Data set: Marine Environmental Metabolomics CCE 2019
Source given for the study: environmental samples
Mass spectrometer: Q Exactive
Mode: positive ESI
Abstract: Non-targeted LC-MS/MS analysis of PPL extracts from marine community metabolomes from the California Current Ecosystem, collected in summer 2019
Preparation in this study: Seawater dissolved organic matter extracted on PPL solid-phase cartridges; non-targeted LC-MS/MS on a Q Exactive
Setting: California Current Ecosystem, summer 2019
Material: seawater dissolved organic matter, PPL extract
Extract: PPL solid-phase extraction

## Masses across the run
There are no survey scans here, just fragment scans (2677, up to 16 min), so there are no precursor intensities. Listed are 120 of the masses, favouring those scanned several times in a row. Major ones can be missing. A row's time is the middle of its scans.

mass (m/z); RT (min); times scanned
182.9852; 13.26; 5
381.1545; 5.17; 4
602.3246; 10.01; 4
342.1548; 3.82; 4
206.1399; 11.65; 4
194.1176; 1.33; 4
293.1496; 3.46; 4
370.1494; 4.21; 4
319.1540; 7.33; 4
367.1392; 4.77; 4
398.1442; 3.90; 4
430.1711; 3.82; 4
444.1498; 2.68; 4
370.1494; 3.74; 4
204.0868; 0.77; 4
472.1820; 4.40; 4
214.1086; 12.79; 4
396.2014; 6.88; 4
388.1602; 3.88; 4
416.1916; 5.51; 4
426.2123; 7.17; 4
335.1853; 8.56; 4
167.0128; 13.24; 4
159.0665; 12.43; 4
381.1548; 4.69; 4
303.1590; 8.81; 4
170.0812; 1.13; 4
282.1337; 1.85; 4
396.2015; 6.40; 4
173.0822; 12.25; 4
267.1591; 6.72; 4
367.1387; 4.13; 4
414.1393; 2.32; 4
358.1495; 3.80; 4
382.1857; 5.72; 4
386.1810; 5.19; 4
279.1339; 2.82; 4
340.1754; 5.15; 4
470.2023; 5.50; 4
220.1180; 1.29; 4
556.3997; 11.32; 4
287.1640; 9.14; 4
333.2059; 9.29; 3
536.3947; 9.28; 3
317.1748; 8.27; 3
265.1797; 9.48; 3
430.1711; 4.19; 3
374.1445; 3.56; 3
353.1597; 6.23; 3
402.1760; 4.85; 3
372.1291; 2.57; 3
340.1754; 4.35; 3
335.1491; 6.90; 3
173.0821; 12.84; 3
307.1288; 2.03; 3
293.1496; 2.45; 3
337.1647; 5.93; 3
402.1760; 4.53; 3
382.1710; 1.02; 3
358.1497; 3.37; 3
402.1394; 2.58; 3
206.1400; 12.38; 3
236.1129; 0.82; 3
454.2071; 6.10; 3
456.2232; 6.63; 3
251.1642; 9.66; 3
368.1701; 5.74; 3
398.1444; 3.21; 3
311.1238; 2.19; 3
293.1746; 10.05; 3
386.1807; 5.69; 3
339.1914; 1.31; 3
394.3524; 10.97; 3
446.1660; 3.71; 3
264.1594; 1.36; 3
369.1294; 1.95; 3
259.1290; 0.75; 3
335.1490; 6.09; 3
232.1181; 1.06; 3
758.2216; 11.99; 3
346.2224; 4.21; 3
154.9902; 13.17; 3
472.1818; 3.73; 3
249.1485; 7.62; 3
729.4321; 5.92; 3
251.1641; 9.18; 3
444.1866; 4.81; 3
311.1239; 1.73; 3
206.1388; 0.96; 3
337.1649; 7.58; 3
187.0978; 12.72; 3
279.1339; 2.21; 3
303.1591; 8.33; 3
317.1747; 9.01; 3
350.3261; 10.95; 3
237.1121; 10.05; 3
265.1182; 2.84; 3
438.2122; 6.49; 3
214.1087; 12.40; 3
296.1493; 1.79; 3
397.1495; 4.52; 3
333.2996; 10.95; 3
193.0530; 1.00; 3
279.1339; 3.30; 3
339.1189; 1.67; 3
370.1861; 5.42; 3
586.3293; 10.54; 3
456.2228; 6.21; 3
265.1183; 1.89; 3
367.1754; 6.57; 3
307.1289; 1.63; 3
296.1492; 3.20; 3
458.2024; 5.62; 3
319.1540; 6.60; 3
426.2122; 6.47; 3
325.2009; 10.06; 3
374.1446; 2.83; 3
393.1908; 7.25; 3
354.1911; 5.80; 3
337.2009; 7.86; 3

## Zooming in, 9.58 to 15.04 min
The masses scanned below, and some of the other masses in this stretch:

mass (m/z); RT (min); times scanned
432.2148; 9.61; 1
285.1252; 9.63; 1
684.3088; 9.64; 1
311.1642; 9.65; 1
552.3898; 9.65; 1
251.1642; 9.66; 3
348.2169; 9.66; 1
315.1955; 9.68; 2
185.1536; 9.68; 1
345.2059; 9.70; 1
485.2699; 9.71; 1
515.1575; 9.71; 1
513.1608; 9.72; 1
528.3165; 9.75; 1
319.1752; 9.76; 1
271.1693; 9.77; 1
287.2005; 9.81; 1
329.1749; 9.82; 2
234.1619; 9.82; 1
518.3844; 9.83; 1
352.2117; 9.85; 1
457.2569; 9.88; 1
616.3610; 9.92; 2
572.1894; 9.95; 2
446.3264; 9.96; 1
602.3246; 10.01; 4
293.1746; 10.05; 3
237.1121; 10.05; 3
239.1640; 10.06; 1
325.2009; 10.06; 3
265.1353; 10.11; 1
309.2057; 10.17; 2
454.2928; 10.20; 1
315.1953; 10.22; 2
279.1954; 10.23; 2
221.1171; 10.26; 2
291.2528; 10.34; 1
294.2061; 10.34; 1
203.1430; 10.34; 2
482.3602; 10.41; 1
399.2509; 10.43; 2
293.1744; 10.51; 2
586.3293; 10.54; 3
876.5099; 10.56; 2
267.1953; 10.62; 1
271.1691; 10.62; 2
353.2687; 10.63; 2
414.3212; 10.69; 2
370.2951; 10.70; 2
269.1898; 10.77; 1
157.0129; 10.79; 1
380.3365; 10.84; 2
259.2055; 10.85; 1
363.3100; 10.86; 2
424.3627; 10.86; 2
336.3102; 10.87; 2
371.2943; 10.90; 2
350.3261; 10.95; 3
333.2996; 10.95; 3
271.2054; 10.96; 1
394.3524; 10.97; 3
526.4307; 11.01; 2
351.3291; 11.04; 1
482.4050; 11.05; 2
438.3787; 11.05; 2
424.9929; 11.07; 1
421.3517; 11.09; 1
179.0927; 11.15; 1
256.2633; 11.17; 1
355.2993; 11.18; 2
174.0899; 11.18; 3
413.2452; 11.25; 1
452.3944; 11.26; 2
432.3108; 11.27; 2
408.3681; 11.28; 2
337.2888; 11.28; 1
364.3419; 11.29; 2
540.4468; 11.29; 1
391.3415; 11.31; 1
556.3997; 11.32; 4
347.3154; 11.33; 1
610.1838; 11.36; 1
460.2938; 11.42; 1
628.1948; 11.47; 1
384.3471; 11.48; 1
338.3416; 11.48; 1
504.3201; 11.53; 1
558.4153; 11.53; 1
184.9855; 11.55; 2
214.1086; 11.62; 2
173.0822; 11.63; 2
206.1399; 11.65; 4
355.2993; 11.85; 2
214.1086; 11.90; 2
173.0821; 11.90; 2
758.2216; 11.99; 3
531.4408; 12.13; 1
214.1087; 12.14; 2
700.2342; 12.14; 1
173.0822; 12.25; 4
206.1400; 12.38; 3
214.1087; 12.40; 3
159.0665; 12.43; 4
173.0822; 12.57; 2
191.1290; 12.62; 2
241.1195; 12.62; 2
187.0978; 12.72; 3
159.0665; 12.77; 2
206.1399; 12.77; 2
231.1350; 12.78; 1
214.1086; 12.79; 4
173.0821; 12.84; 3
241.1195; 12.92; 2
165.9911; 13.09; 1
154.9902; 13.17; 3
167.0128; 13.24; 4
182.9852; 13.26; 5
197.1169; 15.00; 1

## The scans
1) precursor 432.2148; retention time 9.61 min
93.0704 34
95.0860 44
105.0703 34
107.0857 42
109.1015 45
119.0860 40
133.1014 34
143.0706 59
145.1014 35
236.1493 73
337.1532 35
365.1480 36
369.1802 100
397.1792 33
Losses from the precursor: H2O + NH3 to 397.1792. Low-mass fragments fit 143.0706 C7H11O3+, 119.0860 C9H11+, 109.1015 C8H13+, 107.0857 C8H11+, 105.0703 C8H9+, 95.0860 C7H11+, 93.0704 C7H9+.

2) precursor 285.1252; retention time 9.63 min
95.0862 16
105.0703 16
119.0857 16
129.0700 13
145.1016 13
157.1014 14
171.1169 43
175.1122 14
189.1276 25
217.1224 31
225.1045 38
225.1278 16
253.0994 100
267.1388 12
Tentative composition C15H22ClO3+. Estimated probability 0.64.
Assigned peaks: 253.0994 C14H18ClO2+ (loss of CH4O); 225.1045 C13H18ClO+ (loss of C2H4O2); 217.1224 C14H17O2+; 189.1276 C13H17O+ (loss of C2H5ClO2); 175.1122 C12H15O+; 171.1169 C13H15+; 129.0700 C10H9+; 119.0857 C9H11+; 105.0703 C8H9+; 95.0862 C7H11+

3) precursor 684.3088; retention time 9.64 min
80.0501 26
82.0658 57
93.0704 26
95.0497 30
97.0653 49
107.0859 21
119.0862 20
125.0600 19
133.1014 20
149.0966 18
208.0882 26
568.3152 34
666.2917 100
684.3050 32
Low-mass fragments fit 149.0966 C10H13O+, 125.0600 C7H9O2+, 119.0862 C9H11+, 107.0859 C8H11+, 97.0653 C6H9O+, 95.0497 C6H7O+, 93.0704 C7H9+.

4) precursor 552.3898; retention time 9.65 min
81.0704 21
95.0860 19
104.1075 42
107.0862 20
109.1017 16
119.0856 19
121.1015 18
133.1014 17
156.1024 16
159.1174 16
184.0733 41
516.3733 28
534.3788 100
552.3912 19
Low-mass fragments fit 159.1174 C12H15+, 156.1024 C8H14NO2+, 121.1015 C9H13+, 119.0856 C9H11+, 109.1017 C8H13+, 107.0862 C8H11+, 104.1075 C5H14NO+, 95.0860 C7H11+, 81.0704 C6H9+. Commonly read as 104.1075 (choline), though other structures fit.

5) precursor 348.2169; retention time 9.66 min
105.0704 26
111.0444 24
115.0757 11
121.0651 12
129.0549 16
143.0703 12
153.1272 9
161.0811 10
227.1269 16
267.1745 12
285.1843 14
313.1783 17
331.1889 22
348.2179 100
Composition C20H30NO4+; not identified further. A better scan would help confirm this. Estimated probability 0.96.
Assigned peaks: 348.2179 C20H30NO4+ precursor; 267.1745 C19H23O+; 161.0811 C7H13O4+; 153.1272 C10H17O+; 143.0703 C7H11O3+; 129.0549 C6H9O3+; 121.0651 C8H9O+; 115.0757 C6H11O2+; 111.0444 C6H7O2+; 105.0704 C8H9+

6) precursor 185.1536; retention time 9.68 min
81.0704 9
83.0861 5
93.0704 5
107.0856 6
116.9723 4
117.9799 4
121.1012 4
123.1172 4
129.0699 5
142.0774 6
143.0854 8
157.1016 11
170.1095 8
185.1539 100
C11H21O2+; most likely C11H20O2 as [M+H]+. No structure assigned.

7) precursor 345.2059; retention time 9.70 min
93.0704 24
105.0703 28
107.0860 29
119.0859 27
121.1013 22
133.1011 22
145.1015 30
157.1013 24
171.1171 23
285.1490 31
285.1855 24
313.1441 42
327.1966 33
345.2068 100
Composition C21H29O4+; not identified further. Estimated probability 1.00.
Assigned peaks: 345.2068 C21H29O4+ precursor; 327.1966 C21H27O3+ (loss of H2O); 285.1855 C19H25O2+ (loss of C2H4O2); 285.1490 C18H21O3+ (loss of C3H8O); 171.1171 C13H15+; 121.1013 C9H13+; 119.0859 C9H11+; 107.0860 C8H11+; 105.0703 C8H9+; 93.0704 C7H9+

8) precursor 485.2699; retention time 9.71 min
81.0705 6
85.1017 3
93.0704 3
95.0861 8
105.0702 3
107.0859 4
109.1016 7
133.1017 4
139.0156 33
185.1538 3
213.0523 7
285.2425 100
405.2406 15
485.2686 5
Low-mass fragments fit 109.1016 C8H13+, 95.0861 C7H11+.

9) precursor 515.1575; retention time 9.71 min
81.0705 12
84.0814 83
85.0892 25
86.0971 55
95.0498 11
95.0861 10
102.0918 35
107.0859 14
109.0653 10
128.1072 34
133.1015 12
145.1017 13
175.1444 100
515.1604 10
Low-mass fragments fit 128.1072 C7H14NO+, 109.0653 C7H9O+, 107.0859 C8H11+, 102.0918 C5H12NO+, 95.0861 C7H11+, 95.0498 C6H7O+, 86.0971 C5H12N+. Commonly read as 86.0971 (leucine or isoleucine immonium), though other structures fit.

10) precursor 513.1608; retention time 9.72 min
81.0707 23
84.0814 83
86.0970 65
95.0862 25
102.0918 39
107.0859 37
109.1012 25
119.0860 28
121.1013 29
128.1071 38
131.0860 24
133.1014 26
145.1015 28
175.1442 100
Low-mass fragments fit 131.0860 C10H11+, 128.1071 C7H14NO+, 121.1013 C9H13+, 119.0860 C9H11+, 109.1012 C8H13+, 107.0859 C8H11+, 102.0918 C5H12NO+, 86.0970 C5H12N+. Commonly read as 86.0970 (leucine or isoleucine immonium), though other structures fit.

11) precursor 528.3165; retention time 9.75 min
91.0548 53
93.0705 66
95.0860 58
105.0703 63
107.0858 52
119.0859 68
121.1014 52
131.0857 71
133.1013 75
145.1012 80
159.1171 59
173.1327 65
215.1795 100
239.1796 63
Tentative composition C27H46NO9+. Estimated probability 0.60.
Assigned peaks: 239.1796 C18H23+; 215.1795 C16H23+; 173.1327 C13H17+; 159.1171 C12H15+; 131.0857 C10H11+; 121.1014 C9H13+; 119.0859 C9H11+; 107.0858 C8H11+; 105.0703 C8H9+; 95.0860 C7H11+; 93.0705 C7H9+; 91.0548 C7H7+

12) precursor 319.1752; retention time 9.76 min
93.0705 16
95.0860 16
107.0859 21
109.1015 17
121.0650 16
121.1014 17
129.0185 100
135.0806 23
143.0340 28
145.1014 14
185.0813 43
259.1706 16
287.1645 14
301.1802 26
C15H27O7+; most likely C15H26O7 as [M+H]+. No structure assigned. Estimated probability 0.74.
Assigned peaks: 185.0813 C9H13O4+; 143.0340 C6H7O4+; 135.0806 C9H11O+; 129.0185 C5H5O4+; 121.1014 C9H13+; 121.0650 C8H9O+; 109.1015 C8H13+; 107.0859 C8H11+; 95.0860 C7H11+; 93.0705 C7H9+

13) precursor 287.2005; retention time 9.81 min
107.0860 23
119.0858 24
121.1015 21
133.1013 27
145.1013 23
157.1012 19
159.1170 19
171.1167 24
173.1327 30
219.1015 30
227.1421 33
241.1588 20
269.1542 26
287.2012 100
Composition C19H27O2+; not identified further. Estimated probability 1.00.
Assigned peaks: 287.2012 C19H27O2+ precursor; 241.1588 C17H21O+ (loss of C2H6O); 173.1327 C13H17+; 171.1167 C13H15+; 159.1170 C12H15+; 121.1015 C9H13+; 119.0858 C9H11+; 107.0860 C8H11+

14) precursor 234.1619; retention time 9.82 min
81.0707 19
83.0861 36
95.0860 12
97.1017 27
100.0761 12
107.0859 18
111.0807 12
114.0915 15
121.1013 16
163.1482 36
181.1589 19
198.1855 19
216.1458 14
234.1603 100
Losses from the precursor: HCl to 198.1855. Low-mass fragments fit 163.1482 C12H19+, 121.1013 C9H13+, 114.0915 C6H12NO+, 111.0807 C7H11O+, 107.0859 C8H11+, 100.0761 C5H10NO+, 97.1017 C7H13+, 95.0860 C7H11+, 83.0861 C6H11+.

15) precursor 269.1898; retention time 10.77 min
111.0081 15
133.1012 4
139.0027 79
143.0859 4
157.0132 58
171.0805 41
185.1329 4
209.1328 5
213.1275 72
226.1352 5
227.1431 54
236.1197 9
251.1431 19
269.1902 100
Composition C19H25O+; not identified further.

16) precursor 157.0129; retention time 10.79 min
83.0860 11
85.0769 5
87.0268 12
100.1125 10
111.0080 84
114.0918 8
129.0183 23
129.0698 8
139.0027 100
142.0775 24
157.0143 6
[M+H-H2O]+ of C6H6O6; a weak lead is Aconitic acid, O=C(O)C=C(CC(=O)O)C(=O)O or something close to it. Estimated probability 0.51.
Assigned peaks: 157.0143 C6H5O5+ precursor; 129.0183 C5H5O4+ (loss of CO); 111.0080 C5H3O3+ (loss of CH2O2)

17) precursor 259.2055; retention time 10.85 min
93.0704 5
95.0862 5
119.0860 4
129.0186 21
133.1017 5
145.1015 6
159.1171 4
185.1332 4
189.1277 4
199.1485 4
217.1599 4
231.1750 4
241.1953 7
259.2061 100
Composition C18H27O+; not identified further. Estimated probability 0.99.
Assigned peaks: 259.2061 C18H27O+ precursor; 241.1953 C18H25+ (loss of H2O); 231.1750 C16H23O+ (loss of C2H4); 217.1599 C15H21O+ (loss of C3H6); 199.1485 C15H19+ (loss of C3H8O); 189.1277 C13H17O+ (loss of C5H10); 185.1332 C14H17+ (loss of C4H10O); 159.1171 C12H15+; 119.0860 C9H11+; 95.0862 C7H11+; 93.0704 C7H9+

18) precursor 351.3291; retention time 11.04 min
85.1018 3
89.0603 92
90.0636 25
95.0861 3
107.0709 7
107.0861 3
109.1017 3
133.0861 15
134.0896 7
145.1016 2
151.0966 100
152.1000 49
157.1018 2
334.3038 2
Tentative composition C19H44NO4+. What was isolated is the M+1 isotope of that ion. Estimated probability 0.67.

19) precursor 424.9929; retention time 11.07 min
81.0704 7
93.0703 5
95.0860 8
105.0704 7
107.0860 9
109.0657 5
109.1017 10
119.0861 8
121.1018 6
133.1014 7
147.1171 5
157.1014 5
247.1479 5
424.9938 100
Low-mass fragments fit 147.1171 C11H15+, 121.1018 C9H13+, 119.0861 C9H11+, 109.1017 C8H13+, 107.0860 C8H11+, 105.0704 C8H9+, 95.0860 C7H11+, 93.0703 C7H9+, 81.0704 C6H9+. Tentative formulas, best first: C22H15BrClO2+, score 0.36; C17H16BrCl2N4+, score 0.27.

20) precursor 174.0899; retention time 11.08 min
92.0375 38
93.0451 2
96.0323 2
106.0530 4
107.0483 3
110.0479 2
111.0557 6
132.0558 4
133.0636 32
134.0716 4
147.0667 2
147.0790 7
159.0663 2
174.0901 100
Losses from the precursor: HCN to 147.0790. Low-mass fragments fit 134.0716 C7H8N3+, 132.0558 C7H6N3+.

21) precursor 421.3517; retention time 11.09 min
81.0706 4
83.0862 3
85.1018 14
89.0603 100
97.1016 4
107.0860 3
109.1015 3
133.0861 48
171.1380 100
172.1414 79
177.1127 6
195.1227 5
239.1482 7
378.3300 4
C23H49O6+; most likely C23H48O6 as [M+H]+. No structure assigned. Estimated probability 0.75.
Structure candidates for C23H48O6 [M+H]+, most likely first: 2-[2-[2-[2-(2-tridecoxyethoxy)ethoxy]ethoxy]ethoxy]ethanol, CCCCCCCCCCCCCOCCOCCOCCOCCOCCO, p=0.26; not listed, p=0.74
Assigned peaks: 195.1227 C8H19O5+; 171.1380 C10H19O2+; 97.1016 C7H13+; 85.1018 C6H13+

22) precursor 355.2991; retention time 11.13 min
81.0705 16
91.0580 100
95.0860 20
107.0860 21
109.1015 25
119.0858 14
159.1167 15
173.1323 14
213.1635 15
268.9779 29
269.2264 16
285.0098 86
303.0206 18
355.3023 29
Tentative composition C25H39O+. Estimated probability 0.84.
Assigned peaks: 355.3023 C25H39O+ precursor; 269.2264 C20H29+ (loss of C5H10O); 213.1635 C16H21+; 173.1323 C13H17+; 159.1167 C12H15+; 119.0858 C9H11+; 109.1015 C8H13+; 107.0860 C8H11+; 95.0860 C7H11+; 81.0705 C6H9+

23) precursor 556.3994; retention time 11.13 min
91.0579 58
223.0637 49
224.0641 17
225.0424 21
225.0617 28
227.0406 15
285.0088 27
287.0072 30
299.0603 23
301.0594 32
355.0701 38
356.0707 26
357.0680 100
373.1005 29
Composition C34H54NO5+; not identified further. A better scan would help confirm this. Some main peaks are unassigned, so the spectrum may be mixed.

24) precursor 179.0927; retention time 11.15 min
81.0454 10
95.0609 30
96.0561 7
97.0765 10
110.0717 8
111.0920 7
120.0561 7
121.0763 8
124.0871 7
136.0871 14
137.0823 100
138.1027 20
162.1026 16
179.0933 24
C8H11N4O+; most likely C8H10N4O as [M+H]+. No structure assigned. Estimated probability 0.81.
Assigned peaks: 179.0933 C8H11N4O+ precursor; 137.0823 C6H9N4+ (loss of C2H2O); 136.0871 C7H10N3+ (loss of HNCO); 124.0871 C6H10N3+ (loss of C2HNO); 121.0763 C7H9N2+ (loss of CH2N2O); 120.0561 C6H6N3+ (loss of C2H5NO); 111.0920 C6H11N2+ (loss of C2N2O); 110.0717 C5H8N3+ (loss of C3H3NO); 97.0765 C5H9N2+ (loss of C3H2N2O); 96.0561 C4H6N3+ (loss of C4H5NO); 95.0609 C5H7N2+ (loss of C3H4N2O); 81.0454 C4H5N2+ (loss of C4H6N2O)

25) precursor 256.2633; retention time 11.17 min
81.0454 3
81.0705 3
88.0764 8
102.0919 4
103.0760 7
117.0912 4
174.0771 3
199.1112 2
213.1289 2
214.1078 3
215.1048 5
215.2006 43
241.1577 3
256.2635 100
Tentative composition C16H34NO+. A better scan would help confirm this.

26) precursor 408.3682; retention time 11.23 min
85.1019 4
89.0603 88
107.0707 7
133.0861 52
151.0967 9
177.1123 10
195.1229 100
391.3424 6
[M+NH4]+ of C22H46O5; a weak lead is 2-[2-[2-(2-tetradecoxyethoxy)ethoxy]ethoxy]ethanol, CCCCCCCCCCCCCCOCCOCCOCCOCCO or something close to it. Estimated probability 0.64. Class: Organooxygen compounds.
Assigned peaks: 391.3424 C22H47O5+ (loss of NH3); 195.1229 C8H19O5+; 151.0967 C6H15O4+; 107.0707 C4H11O3+; 85.1019 C6H13+

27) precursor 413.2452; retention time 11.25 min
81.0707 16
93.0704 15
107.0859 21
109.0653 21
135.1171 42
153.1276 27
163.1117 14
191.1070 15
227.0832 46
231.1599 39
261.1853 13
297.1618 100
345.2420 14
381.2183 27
Tentative formulas, best first: C22H38O5P+, score 0.79. Top candidate: [M+H]+ of C22H37O5P. Assuming C22H38O5P+: fragments: 297.1618 C16H26O3P+, 261.1853 C17H25O2+, 227.0832 C11H16O3P+, 191.1070 C12H15O2+, 163.1117 C11H15O+, 153.1276 C10H17O+, 135.1171 C10H15+, 109.0653 C7H9O+, 107.0859 C8H11+, 93.0704 C7H9+, 81.0707 C6H9+.

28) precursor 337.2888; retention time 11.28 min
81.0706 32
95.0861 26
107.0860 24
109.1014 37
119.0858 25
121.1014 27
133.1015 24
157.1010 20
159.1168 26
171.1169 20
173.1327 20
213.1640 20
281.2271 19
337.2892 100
Tentative composition C25H37+. Estimated probability 0.77.
Assigned peaks: 337.2892 C25H37+ precursor; 281.2271 C21H29+ (loss of C4H8); 213.1640 C16H21+; 173.1327 C13H17+; 171.1169 C13H15+; 159.1168 C12H15+; 121.1014 C9H13+; 119.0858 C9H11+; 109.1014 C8H13+; 107.0860 C8H11+; 95.0861 C7H11+; 81.0706 C6H9+

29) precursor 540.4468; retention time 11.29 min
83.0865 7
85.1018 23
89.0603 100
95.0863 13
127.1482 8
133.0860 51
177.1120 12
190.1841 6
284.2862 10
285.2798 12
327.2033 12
[M+NH4]+ of C28H58O8; a weak lead is CCCCCCCCCCCCCCOCCOCCOCCOCCOCCOCCOCCO or something close to it. Estimated probability 0.57. Class: Organooxygen compounds.
Assigned peaks: 285.2798 C18H37O2+; 127.1482 C9H19+; 95.0863 C7H11+; 85.1018 C6H13+; 83.0865 C6H11+

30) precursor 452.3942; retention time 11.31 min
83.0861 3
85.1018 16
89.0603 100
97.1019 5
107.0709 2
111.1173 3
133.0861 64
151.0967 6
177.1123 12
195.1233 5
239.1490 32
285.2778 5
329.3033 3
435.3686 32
[M+NH4]+ of C24H50O6; probably CCCCCCCCCCCCCCOCCOCCOCCOCCOCCO or a near isomer. Estimated probability 0.73. Class: Organooxygen compounds.
Assigned peaks: 435.3686 C24H51O6+ (loss of NH3); 239.1490 C10H23O6+; 195.1233 C8H19O5+; 151.0967 C6H15O4+; 97.1019 C7H13+; 85.1018 C6H13+

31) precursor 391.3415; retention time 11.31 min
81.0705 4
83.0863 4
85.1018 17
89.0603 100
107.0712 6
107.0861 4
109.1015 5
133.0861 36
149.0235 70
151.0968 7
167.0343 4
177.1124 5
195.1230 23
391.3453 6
Elutes with scan 26, and the two masses fit one molecule, C22H46O5, as [M+NH4]+ there and [M+H]+ here. [M+H]+ of C22H46O5; a weak lead is 2-[2-[2-(2-tetradecoxyethoxy)ethoxy]ethoxy]ethanol, CCCCCCCCCCCCCCOCCOCCOCCOCCO or something close to it. Estimated probability 0.70. Class: Organooxygen compounds.
Assigned peaks: 391.3453 C22H47O5+ precursor; 195.1230 C8H19O5+; 151.0968 C6H15O4+; 109.1015 C8H13+; 107.0861 C8H11+; 107.0712 C4H11O3+; 85.1018 C6H13+; 81.0705 C6H9+

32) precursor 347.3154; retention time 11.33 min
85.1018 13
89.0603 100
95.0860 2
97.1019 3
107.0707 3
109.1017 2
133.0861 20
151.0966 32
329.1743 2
[M+H]+ of C20H42O4; probably 2-[2-(2-tetradecoxyethoxy)ethoxy]ethanol, CCCCCCCCCCCCCCOCCOCCOCCO or a near isomer. Estimated probability 0.72. Class: Organooxygen compounds.
Assigned peaks: 151.0966 C6H15O4+; 85.1018 C6H13+

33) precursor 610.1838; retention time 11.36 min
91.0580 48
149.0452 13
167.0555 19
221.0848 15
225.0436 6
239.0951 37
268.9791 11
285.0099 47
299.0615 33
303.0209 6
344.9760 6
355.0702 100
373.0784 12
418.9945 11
Reads as siloxane background ion. Estimated probability 0.95.

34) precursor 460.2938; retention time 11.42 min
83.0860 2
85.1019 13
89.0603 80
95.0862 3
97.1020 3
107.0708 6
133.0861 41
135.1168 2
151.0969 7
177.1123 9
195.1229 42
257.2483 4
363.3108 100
[M+NH4]+ of C20H42O8S; probably CCCCCCCCCCCCOCCOCCOCCOCCOS(=O)(=O)O or a near isomer. Estimated probability 0.75. Class: Organic sulfuric acids and derivatives.
Assigned peaks: 363.3108 C20H43O5+ (loss of H3NO3S); 257.2483 C16H33O2+; 195.1229 C8H19O5+; 177.1123 C8H17O4+; 151.0969 C6H15O4+; 107.0708 C4H11O3+; 89.0603 C4H9O2+; 85.1019 C6H13+

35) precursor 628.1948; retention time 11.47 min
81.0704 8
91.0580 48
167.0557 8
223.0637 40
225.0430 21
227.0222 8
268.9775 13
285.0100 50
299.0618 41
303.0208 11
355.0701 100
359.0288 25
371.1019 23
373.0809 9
Reads as siloxane background ion. Estimated probability 0.95.

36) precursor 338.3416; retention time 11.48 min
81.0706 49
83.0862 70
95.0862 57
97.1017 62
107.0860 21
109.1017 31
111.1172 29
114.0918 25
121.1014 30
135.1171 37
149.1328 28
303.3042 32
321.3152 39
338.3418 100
C22H44NO+; most likely C22H43NO as [M+H]+. No structure assigned. Estimated probability 0.98. Class: Fatty Acyls.
Assigned peaks: 338.3418 C22H44NO+ precursor; 321.3152 C22H41O+ (loss of NH3); 303.3042 C22H39+ (loss of H2O + NH3); 149.1328 C11H17+; 135.1171 C10H15+; 121.1014 C9H13+; 114.0918 C6H12NO+; 111.1172 C8H15+; 109.1017 C8H13+; 107.0860 C8H11+; 97.1017 C7H13+; 95.0862 C7H11+; 83.0862 C6H11+; 81.0706 C6H9+

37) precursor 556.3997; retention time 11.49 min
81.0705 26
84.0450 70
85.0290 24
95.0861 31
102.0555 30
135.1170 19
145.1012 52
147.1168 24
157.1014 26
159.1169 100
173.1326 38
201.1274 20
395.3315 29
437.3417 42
C34H54NO5+; most likely C34H53NO5 as [M+H]+. No structure assigned. Estimated probability 0.86.
Assigned peaks: 437.3417 C30H45O2+; 395.3315 C28H43O+; 201.1274 C14H17O+; 173.1326 C13H17+; 159.1169 C12H15+; 147.1168 C11H15+; 135.1170 C10H15+; 102.0555 C4H8NO2+; 95.0861 C7H11+; 85.0290 C4H5O2+; 84.0450 C4H6NO+; 81.0705 C6H9+

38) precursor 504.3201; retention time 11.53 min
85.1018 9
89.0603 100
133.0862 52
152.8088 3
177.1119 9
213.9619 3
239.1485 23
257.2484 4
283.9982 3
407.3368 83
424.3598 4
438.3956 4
[M+NH4]+ of C22H46O9S; probably C12-alkyl-5-ethoxy-sulfate, CCCCCCCCCCCCOCCOCCOCCOCCOCCOS(=O)(=O)O or a near isomer. Estimated probability 0.73. Class: Organic sulfuric acids and derivatives.
Assigned peaks: 407.3368 C22H47O6+ (loss of H3NO3S); 257.2484 C16H33O2+; 239.1485 C10H23O6+; 177.1119 C8H17O4+; 89.0603 C4H9O2+; 85.1018 C6H13+

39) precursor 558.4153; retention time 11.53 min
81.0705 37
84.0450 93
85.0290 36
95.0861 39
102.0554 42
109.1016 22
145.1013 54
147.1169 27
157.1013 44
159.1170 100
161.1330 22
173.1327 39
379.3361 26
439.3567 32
C34H56NO5+; most likely C34H55NO5 as [M+H]+. No structure assigned. Estimated probability 0.86.
Assigned peaks: 439.3567 C30H47O2+; 379.3361 C28H43+; 173.1327 C13H17+; 161.1330 C12H17+; 159.1170 C12H15+; 147.1169 C11H15+; 109.1016 C8H13+; 102.0554 C4H8NO2+; 95.0861 C7H11+; 85.0290 C4H5O2+; 84.0450 C4H6NO+; 81.0705 C6H9+

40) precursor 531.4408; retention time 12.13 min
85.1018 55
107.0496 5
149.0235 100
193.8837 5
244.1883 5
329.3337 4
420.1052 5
Tentative composition C34H59O4+. Estimated probability 0.77.
Assigned peaks: 149.0235 C8H5O3+; 107.0496 C7H7O+; 85.1018 C6H13+

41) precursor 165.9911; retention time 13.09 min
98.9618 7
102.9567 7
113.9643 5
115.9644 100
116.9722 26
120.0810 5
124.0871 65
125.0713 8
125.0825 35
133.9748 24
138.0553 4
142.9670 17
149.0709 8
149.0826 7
No confident match or formula.

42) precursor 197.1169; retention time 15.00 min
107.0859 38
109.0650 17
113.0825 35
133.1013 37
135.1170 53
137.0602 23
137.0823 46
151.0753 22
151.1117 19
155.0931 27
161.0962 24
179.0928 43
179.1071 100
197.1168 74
[M+H]+ of C11H16O3; probably Loliolide, CC1(C)CC(O)CC2(C)OC(=O)C=C12 or a near isomer. Estimated probability 0.76. Class: Benzofurans.
Structure candidates for C11H16O3 [M+H]+, most likely first: Loliolide, CC1(C)CC(O)CC2(C)OC(=O)C=C12, p=0.40; not listed, p=0.60
Assigned peaks: 197.1168 C11H17O3+ precursor; 179.1071 C11H15O2+ (loss of H2O); 161.0962 C11H13O+ (loss of 2 H2O); 151.1117 C10H15O+ (loss of CH2O2); 151.0753 C9H11O2+ (loss of C2H6O); 137.0602 C8H9O2+ (loss of C3H8O); 135.1170 C10H15+ (loss of CH2O3); 109.0650 C7H9O+ (loss of C4H8O2); 107.0859 C8H11+ (loss of C3H6O3)

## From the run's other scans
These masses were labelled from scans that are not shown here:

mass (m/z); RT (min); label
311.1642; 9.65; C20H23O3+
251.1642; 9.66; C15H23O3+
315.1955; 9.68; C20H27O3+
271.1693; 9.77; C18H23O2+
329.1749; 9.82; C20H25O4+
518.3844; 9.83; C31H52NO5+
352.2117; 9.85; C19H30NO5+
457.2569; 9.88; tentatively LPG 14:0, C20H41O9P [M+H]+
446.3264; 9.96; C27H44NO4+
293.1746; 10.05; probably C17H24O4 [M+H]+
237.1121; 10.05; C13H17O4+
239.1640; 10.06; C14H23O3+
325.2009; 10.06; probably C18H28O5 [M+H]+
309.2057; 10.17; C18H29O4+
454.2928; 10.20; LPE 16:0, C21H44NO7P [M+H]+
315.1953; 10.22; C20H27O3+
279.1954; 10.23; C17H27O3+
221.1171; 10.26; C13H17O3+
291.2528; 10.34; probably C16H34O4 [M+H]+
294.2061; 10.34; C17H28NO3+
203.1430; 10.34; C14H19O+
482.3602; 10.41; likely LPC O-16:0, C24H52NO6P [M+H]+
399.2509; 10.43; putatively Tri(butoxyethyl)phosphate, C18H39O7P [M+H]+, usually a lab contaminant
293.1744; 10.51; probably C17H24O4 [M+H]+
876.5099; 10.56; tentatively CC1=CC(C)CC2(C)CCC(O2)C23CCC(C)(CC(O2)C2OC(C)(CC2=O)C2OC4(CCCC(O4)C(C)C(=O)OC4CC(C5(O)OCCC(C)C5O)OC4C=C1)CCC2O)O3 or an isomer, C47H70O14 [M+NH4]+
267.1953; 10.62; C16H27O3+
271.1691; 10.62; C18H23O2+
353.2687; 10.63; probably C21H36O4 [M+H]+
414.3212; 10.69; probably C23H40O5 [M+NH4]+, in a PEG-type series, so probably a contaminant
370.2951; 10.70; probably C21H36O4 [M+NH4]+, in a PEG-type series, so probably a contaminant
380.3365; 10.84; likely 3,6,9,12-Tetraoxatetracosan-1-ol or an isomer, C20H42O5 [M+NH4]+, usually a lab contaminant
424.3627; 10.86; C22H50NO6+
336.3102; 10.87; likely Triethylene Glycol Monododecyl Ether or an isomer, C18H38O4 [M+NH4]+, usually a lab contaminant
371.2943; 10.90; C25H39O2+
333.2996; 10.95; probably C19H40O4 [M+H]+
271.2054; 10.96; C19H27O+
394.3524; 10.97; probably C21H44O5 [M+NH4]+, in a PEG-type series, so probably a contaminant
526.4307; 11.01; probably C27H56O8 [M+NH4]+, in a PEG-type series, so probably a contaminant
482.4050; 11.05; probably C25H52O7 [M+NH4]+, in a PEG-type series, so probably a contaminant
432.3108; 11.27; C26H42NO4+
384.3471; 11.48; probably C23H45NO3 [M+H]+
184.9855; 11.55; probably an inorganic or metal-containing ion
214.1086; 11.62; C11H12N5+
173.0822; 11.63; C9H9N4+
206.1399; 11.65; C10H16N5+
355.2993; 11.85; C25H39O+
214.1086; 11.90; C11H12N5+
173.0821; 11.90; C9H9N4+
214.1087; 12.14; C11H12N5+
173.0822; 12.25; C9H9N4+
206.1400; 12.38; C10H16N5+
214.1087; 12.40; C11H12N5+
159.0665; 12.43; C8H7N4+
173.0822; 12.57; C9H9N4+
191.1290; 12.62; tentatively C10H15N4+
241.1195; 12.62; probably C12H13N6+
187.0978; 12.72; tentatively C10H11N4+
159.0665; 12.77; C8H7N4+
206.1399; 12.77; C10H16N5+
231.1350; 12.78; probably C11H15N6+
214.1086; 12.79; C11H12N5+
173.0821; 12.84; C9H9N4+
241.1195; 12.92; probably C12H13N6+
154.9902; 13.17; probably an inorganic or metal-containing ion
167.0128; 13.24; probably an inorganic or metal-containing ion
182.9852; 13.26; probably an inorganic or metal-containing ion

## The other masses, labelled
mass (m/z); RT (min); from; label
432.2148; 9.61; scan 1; no label
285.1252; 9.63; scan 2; tentatively C15H22ClO3+
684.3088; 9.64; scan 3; no label
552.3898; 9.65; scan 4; no label
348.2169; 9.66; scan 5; probably C20H30NO4+
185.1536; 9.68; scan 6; probably C11H20O2 [M+H]+
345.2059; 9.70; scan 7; C21H29O4+
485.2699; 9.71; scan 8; no label
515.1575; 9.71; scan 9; no label
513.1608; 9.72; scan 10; no label
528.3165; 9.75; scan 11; tentatively C27H46NO9+
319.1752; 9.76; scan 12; probably C15H26O7 [M+H]+
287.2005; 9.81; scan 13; C19H27O2+
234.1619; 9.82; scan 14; no label
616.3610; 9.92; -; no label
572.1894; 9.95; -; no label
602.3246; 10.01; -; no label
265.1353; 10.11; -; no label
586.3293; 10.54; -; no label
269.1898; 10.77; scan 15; probably C19H25O+
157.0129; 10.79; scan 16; tentatively Aconitic acid or an isomer, C6H6O6 [M+H-H2O]+
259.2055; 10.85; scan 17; C18H27O+
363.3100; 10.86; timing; probably [M+H]+ of the molecule that gives 380.3365 (likely 3,6,9,12-Tetraoxatetracosan-1-ol or an isomer), usually a lab contaminant
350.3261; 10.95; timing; probably [M+NH4]+ of the molecule that gives 333.2996 (C19H40O4)
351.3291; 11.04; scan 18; perhaps an isotope peak of C19H44NO4+
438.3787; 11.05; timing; probably [M+NH4]+ of the molecule that gives 421.3517 (C23H48O6)
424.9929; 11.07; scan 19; no label
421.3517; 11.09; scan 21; probably C23H48O6 [M+H]+
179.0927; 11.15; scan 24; probably C8H10N4O [M+H]+
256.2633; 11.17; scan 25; tentatively C16H34NO+
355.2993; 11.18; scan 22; tentatively C25H39O+
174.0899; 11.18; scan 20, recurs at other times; no label (perhaps background, or a peak's tail)
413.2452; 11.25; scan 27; no label
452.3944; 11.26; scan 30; likely CCCCCCCCCCCCCCOCCOCCOCCOCCOCCO or an isomer, C24H50O6 [M+NH4]+, usually a lab contaminant
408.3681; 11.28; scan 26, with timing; probably [M+NH4]+ of the molecule that gives 391.3415 (C22H46O5), usually a lab contaminant
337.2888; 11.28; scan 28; tentatively C25H37+
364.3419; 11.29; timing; probably [M+NH4]+ of the molecule that gives 347.3154 (likely 2-[2-(2-tetradecoxyethoxy)ethoxy]ethanol or an isomer), usually a lab contaminant
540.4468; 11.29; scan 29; tentatively CCCCCCCCCCCCCCOCCOCCOCCOCCOCCOCCOCCO or an isomer, C28H58O8 [M+NH4]+, usually a lab contaminant
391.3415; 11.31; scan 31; tentatively 2-[2-[2-(2-tetradecoxyethoxy)ethoxy]ethoxy]ethanol or an isomer, C22H46O5 [M+H]+, usually a lab contaminant
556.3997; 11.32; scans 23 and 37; probably C34H53NO5 [M+H]+
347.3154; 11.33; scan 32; likely 2-[2-(2-tetradecoxyethoxy)ethoxy]ethanol or an isomer, C20H42O4 [M+H]+, usually a lab contaminant
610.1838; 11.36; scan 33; probably a siloxane background ion
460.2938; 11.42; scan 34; likely CCCCCCCCCCCCOCCOCCOCCOCCOS(=O)(=O)O or an isomer, C20H42O8S [M+NH4]+, usually a lab contaminant
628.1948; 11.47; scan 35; probably a siloxane background ion
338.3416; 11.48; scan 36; probably C22H43NO [M+H]+
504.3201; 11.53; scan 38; likely C12-alkyl-5-ethoxy-sulfate or an isomer, C22H46O9S [M+NH4]+, usually a lab contaminant
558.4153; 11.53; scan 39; probably C34H55NO5 [M+H]+
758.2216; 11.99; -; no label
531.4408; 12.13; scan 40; tentatively C34H59O4+
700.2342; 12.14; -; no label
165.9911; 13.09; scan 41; no label
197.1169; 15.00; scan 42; likely Loliolide or an isomer, C11H16O3 [M+H]+

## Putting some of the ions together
- At 10.84 min, 2 masses probably come from one molecule, likely 3,6,9,12-Tetraoxatetracosan-1-ol or an isomer (C20H42O5), usually a lab contaminant: 380.3365 [M+NH4]+ and 363.3100 [M+H]+.
- At 10.95 min, 2 masses probably come from one molecule, C19H40O4: 333.2996 [M+H]+ and 350.3261 [M+NH4]+.
- At 11.09 min, 2 masses probably come from one molecule, C23H48O6: 421.3517 [M+H]+ and 438.3787 [M+NH4]+.
- At 11.31 min, 2 masses probably come from one molecule, tentatively 2-[2-[2-(2-tetradecoxyethoxy)ethoxy]ethoxy]ethanol or an isomer (C22H46O5), usually a lab contaminant: 391.3415 [M+H]+ and 408.3681 [M+NH4]+.
- At 11.33 min, 2 masses probably come from one molecule, likely 2-[2-(2-tetradecoxyethoxy)ethoxy]ethanol or an isomer (C20H42O4), usually a lab contaminant: 347.3154 [M+H]+ and 364.3419 [M+NH4]+.